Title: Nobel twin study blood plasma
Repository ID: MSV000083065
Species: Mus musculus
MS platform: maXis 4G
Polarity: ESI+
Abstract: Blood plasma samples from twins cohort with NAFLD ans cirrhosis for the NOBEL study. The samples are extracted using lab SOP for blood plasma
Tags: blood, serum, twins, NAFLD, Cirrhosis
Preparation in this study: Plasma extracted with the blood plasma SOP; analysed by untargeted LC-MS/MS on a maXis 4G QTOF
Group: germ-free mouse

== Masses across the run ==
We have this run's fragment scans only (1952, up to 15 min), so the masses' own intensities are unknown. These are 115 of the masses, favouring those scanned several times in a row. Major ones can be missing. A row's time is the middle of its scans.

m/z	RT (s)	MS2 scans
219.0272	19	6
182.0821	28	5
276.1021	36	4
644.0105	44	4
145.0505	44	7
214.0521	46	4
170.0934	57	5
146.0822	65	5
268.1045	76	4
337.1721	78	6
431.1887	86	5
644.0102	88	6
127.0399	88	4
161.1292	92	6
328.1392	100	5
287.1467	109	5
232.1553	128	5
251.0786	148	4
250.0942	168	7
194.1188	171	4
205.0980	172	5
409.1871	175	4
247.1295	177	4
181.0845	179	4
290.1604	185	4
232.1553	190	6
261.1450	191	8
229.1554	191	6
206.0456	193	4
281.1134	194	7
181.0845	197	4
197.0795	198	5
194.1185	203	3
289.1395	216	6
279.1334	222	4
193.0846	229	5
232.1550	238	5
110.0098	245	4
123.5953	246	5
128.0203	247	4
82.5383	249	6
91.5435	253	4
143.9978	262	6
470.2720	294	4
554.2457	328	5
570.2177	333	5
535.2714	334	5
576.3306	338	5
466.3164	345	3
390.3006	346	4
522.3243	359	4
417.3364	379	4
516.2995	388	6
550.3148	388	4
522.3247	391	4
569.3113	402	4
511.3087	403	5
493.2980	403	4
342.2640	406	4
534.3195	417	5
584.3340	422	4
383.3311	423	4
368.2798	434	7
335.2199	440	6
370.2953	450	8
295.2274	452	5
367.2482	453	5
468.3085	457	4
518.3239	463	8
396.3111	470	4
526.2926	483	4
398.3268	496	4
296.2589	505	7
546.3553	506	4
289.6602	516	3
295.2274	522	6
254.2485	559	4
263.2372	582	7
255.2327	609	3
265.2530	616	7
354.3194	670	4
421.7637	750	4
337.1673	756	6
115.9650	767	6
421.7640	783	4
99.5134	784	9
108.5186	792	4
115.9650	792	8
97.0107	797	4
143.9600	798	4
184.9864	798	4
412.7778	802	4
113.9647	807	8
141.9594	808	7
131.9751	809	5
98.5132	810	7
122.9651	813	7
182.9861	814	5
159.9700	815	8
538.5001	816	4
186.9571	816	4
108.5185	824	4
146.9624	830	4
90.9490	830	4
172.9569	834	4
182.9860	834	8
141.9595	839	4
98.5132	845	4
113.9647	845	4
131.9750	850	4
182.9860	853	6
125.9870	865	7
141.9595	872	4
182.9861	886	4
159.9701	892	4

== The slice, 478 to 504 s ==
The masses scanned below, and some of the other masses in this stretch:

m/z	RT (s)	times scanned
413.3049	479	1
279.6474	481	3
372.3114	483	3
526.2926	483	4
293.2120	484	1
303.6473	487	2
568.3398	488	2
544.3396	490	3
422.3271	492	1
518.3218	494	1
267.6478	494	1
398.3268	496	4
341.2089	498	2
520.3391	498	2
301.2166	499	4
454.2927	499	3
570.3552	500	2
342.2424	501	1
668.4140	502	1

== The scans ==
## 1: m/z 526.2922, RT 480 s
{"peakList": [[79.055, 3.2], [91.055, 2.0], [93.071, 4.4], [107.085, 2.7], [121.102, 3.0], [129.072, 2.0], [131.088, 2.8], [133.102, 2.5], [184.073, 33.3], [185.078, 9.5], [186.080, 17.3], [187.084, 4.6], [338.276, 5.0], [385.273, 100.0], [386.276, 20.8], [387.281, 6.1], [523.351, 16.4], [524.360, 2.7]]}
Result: Ion formula C27H45NO7P+; adduct and structure open.

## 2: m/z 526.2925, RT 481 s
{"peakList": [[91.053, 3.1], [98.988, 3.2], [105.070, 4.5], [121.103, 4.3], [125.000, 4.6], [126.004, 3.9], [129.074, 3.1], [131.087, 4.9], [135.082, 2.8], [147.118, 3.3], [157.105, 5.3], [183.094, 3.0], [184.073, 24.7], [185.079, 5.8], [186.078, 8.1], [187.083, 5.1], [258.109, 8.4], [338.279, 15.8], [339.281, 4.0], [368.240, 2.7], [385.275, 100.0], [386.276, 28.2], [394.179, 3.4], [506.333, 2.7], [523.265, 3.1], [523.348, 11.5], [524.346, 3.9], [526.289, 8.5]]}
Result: Ion formula C27H45NO7P+; adduct and structure open. This scan alone may not settle the call.

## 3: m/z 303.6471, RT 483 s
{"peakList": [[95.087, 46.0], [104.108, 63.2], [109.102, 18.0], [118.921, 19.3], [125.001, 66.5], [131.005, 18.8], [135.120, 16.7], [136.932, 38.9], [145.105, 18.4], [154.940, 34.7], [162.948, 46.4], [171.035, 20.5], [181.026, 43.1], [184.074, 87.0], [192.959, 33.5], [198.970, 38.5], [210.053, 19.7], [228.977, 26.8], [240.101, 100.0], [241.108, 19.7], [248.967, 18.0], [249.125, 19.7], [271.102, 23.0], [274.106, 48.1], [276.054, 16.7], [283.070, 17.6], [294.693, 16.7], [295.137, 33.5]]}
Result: No annotation.

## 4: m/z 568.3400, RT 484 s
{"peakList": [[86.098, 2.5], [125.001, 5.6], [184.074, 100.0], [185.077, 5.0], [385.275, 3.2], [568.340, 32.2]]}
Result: Likely the lipid LPC 22:6 (C30H50NO7P, [M+H]+). Estimated probability 0.83.
Fragment ions:
- 125.001 = C2H6O4P+
- 184.074 = C5H15NO4P+
- 568.340 = C30H51NO7P+ (precursor)

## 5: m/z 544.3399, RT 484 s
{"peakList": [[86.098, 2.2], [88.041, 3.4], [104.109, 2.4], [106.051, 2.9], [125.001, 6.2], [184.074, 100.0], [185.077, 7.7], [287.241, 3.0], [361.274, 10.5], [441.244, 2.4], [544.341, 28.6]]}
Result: Fragments are those of a lysophosphatidylcholine. Mass fits LPC 20:4, C28H50NO7P, as [M+H]+.
Fragment ions:
- 125.001 = C2H6O4P+
- 184.074 = C5H15NO4P+
- 361.274 = C23H37O3+
- 544.341 = C28H51NO7P+ (precursor)

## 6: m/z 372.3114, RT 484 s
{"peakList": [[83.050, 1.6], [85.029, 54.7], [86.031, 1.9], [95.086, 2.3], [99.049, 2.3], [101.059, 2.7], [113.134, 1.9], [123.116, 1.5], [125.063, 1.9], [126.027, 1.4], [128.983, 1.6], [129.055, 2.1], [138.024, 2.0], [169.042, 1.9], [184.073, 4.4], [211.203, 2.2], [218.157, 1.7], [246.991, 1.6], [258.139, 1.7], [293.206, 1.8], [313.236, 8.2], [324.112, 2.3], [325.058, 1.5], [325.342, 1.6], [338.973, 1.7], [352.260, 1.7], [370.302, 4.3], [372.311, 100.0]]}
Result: Ion formula C21H42NO4+; adduct and structure open. Estimated probability 0.98.
Fragment ions:
- 85.029 = C4H5O2+
- 95.086 = C7H11+
- 372.311 = C21H42NO4+ (precursor)

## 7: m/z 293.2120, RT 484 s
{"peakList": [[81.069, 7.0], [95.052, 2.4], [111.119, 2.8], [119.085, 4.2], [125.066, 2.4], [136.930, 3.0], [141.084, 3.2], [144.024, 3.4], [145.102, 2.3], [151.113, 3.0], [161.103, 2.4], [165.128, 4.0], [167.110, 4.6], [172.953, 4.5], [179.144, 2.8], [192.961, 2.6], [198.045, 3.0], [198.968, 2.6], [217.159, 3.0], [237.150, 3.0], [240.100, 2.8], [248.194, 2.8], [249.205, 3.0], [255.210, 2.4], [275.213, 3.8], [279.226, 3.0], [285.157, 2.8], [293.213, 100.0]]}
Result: Best ion formula, uncertain: C18H29O3+. This scan alone may not settle the call.

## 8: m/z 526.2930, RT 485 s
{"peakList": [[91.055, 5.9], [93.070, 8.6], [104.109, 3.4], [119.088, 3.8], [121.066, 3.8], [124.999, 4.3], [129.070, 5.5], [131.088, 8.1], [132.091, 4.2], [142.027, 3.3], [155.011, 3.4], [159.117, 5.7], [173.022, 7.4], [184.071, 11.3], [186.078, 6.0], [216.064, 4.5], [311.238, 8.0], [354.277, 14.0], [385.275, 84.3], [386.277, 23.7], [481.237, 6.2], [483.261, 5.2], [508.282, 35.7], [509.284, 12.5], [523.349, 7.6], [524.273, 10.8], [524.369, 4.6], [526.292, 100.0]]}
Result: Formula only (level 4): ion C27H45NO7P+; adduct uncertain.
Fragment ions:
- 91.055 = C7H7+
- 93.070 = C7H9+
- 121.066 = C8H9O+
- 155.011 = C3H8O5P+
- 159.117 = C12H15+
- 173.022 = C3H10O6P+
- 186.078 = C8H12NO4+
- 216.064 = C5H15NO6P+
- 481.237 = C25H38O7P+ (C2H7N lost)
- 526.292 = C27H45NO7P+ (precursor)

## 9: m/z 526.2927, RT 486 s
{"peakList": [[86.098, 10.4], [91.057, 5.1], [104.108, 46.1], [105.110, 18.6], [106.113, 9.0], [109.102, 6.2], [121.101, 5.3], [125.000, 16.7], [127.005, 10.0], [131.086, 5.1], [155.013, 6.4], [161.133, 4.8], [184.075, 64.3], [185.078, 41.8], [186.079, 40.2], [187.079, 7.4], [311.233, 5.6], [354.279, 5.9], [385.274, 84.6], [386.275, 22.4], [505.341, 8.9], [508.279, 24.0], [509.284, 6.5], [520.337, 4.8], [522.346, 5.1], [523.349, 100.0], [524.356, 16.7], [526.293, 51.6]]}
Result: Neutral losses: C2H8NO4P to 385.274. Fragments with one fitting formula: 131.086 C10H11+, 109.102 C8H13+, 104.108 C5H14NO+. Often a marker: 104.108 (choline); isomers are possible.

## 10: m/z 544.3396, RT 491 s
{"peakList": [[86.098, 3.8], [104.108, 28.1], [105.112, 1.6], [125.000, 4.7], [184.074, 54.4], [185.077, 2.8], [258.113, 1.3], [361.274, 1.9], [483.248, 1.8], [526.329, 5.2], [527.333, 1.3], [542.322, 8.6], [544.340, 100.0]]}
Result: Level 3: LPC 20:4 | C28H50NO7P | [M+H]+.
Fragment ions:
- 86.098 = C5H12N+
- 104.108 = C5H14NO+
- 125.000 = C2H6O4P+
- 184.074 = C5H15NO4P+
- 544.340 = C28H51NO7P+ (precursor)

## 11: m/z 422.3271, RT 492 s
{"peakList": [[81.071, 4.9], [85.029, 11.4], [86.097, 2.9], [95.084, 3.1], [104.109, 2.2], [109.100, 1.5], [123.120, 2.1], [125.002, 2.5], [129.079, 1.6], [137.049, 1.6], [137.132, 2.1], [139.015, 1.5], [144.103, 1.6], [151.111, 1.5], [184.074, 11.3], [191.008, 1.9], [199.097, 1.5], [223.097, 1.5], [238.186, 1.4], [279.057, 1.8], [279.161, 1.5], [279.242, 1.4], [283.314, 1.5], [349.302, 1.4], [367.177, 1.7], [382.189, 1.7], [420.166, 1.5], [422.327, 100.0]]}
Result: Fragments with one fitting formula: 144.103 C7H14NO2+, 139.015 C5H3N2O3+, 86.097 C5H12N+, 85.029 C4H5O2+, 81.071 C6H9+.

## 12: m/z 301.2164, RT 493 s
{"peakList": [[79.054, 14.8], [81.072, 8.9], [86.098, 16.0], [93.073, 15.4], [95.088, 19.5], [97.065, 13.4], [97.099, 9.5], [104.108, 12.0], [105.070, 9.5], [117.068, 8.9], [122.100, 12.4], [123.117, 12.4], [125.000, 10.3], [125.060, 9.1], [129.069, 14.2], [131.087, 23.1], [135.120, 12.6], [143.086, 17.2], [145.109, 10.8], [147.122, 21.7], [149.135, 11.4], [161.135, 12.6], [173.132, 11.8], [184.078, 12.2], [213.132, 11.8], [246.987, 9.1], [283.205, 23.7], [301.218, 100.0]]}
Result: Ion formula C20H29O2+; adduct and structure open.

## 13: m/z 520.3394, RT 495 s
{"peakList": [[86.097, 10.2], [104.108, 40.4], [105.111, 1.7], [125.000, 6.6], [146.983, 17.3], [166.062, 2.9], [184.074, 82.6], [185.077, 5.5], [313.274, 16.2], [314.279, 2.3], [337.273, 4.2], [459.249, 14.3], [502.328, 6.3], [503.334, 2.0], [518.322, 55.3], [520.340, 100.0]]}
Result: Fragments with one fitting formula: 104.108 C5H14NO+, 86.097 C5H12N+. Often a marker: 104.108 (choline); isomers are possible.

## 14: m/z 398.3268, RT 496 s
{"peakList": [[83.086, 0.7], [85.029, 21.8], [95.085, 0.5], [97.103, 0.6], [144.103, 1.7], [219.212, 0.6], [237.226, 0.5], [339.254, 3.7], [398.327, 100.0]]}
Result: Likely formula C23H44NO4 ([M]+, ion C23H44NO4+). Estimated probability 1.00.
Fragment ions:
- 85.029 = C4H5O2+
- 144.103 = C7H14NO2+
- 339.254 = C20H35O4+ (C3H9N lost)
- 398.327 = C23H44NO4+ (precursor)

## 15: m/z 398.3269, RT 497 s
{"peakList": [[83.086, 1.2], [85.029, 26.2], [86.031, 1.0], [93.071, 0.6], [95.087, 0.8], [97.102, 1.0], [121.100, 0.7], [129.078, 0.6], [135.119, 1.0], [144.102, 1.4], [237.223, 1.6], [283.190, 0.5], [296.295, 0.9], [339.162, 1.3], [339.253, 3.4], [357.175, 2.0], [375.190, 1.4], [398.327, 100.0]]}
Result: CAR 16:1, C23H43NO4, [M+H]+; acylcarnitine by its class-specific fragments.
Fragment ions:
- 83.086 = C6H11+
- 85.029 = C4H5O2+
- 144.102 = C7H14NO2+
- 237.223 = C16H29O+
- 398.327 = C23H44NO4+ (precursor)

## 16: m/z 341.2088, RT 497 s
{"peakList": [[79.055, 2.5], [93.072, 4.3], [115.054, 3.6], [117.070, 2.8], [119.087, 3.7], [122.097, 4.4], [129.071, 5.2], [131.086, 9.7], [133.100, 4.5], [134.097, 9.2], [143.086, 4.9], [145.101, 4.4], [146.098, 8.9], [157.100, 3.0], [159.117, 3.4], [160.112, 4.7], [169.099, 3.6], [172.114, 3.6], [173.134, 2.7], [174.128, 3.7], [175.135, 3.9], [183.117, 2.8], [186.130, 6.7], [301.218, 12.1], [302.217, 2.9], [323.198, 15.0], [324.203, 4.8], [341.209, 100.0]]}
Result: Best ion formula, uncertain: C20H30NaO3+. This scan alone may not settle the call.

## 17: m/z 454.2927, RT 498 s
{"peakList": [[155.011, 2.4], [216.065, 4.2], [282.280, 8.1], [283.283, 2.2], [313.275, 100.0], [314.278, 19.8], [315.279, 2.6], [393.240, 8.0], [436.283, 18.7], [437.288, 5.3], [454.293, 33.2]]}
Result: [M+H]+ of LPE 16:0, C21H44NO7P (rule-based lipid annotation).
Fragment ions:
- 216.065 = C5H15NO6P+
- 282.280 = C18H36NO+
- 313.275 = C19H37O3+
- 454.293 = C21H45NO7P+ (precursor)

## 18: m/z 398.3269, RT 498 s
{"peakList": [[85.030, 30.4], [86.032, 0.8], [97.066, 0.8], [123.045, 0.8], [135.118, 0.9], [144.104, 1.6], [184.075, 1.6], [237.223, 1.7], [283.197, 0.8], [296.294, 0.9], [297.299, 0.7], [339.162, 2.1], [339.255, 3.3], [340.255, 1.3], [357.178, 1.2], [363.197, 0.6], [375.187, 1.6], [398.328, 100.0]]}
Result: [M+H]+ of CAR 16:1, C23H43NO4 (rule-based lipid annotation).
Fragment ions:
- 85.030 = C4H5O2+
- 237.223 = C16H29O+
- 339.255 = C20H35O4+ (C3H9N lost)
- 398.328 = C23H44NO4+ (precursor)

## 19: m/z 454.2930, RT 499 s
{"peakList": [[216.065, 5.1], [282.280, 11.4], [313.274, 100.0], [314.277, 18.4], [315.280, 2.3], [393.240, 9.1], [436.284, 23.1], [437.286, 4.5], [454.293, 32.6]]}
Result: LPE 16:0, C21H44NO7P, [M+H]+; lysophosphatidylethanolamine by its class-specific fragments.
Fragment ions:
- 216.065 = C5H15NO6P+
- 282.280 = C18H36NO+
- 436.284 = C21H43NO6P+ (H2O lost)
- 454.293 = C21H45NO7P+ (precursor)

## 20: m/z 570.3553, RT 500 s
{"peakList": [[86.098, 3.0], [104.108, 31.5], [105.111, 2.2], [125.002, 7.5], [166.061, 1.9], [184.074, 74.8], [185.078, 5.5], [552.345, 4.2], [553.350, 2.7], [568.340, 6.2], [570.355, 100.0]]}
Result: Fragments are those of a lysophosphatidylcholine. Mass fits LPC 22:5, C30H52NO7P, as [M+H]+.
Fragment ions:
- 104.108 = C5H14NO+
- 125.002 = C2H6O4P+
- 184.074 = C5H15NO4P+
- 570.355 = C30H53NO7P+ (precursor)

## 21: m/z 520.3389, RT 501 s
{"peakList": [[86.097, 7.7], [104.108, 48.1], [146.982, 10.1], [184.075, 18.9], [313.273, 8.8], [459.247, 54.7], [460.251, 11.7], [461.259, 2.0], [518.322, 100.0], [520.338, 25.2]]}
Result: Ion formula C26H51NO7P+; adduct and structure open. This scan alone may not settle the call.

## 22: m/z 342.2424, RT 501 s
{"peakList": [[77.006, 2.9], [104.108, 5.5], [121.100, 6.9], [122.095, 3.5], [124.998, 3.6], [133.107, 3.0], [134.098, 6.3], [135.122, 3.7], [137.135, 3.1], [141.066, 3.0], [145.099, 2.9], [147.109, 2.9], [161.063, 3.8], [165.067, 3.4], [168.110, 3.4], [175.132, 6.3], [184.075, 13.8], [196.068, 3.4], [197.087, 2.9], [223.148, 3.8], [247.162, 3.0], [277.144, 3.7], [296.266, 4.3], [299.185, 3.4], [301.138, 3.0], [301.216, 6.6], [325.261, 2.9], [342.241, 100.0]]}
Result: Fragments with one fitting formula: 134.098 C9H12N+, 104.108 C5H14NO+. Often a marker: 104.108 (choline); isomers are possible.

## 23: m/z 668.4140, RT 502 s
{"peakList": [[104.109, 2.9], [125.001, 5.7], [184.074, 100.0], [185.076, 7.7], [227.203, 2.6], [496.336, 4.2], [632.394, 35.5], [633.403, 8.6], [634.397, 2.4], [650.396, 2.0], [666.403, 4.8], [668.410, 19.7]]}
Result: A weak lead: PC 24:1;O3, C32H62NO11P, [M+H]+. Estimated probability 0.82.
Fragment ions:
- 125.001 = C2H6O4P+
- 184.074 = C5H15NO4P+
- 632.394 = C32H59NO9P+ (2 H2O lost)

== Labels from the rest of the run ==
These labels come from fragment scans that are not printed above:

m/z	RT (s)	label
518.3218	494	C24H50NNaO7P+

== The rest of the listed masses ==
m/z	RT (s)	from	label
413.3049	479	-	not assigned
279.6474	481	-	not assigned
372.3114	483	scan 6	C21H42NO4+
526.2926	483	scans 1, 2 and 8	probably C27H45NO7P+
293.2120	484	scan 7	tentatively C18H29O3+
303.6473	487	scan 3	not assigned
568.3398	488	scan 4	likely LPC 22:6, C30H50NO7P [M+H]+
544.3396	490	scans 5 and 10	LPC 20:4, C28H50NO7P [M+H]+
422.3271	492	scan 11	not assigned
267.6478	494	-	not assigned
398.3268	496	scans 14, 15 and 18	CAR 16:1, C23H43NO4 [M+H]+
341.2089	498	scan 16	tentatively C20H30NaO3+
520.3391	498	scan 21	probably C26H51NO7P+
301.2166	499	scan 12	probably C20H29O2+
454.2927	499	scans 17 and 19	LPE 16:0, C21H44NO7P [M+H]+
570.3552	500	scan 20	LPC 22:5, C30H52NO7P [M+H]+
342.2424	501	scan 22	not assigned
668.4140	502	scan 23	tentatively PC 24:1;O3, C32H62NO11P [M+H]+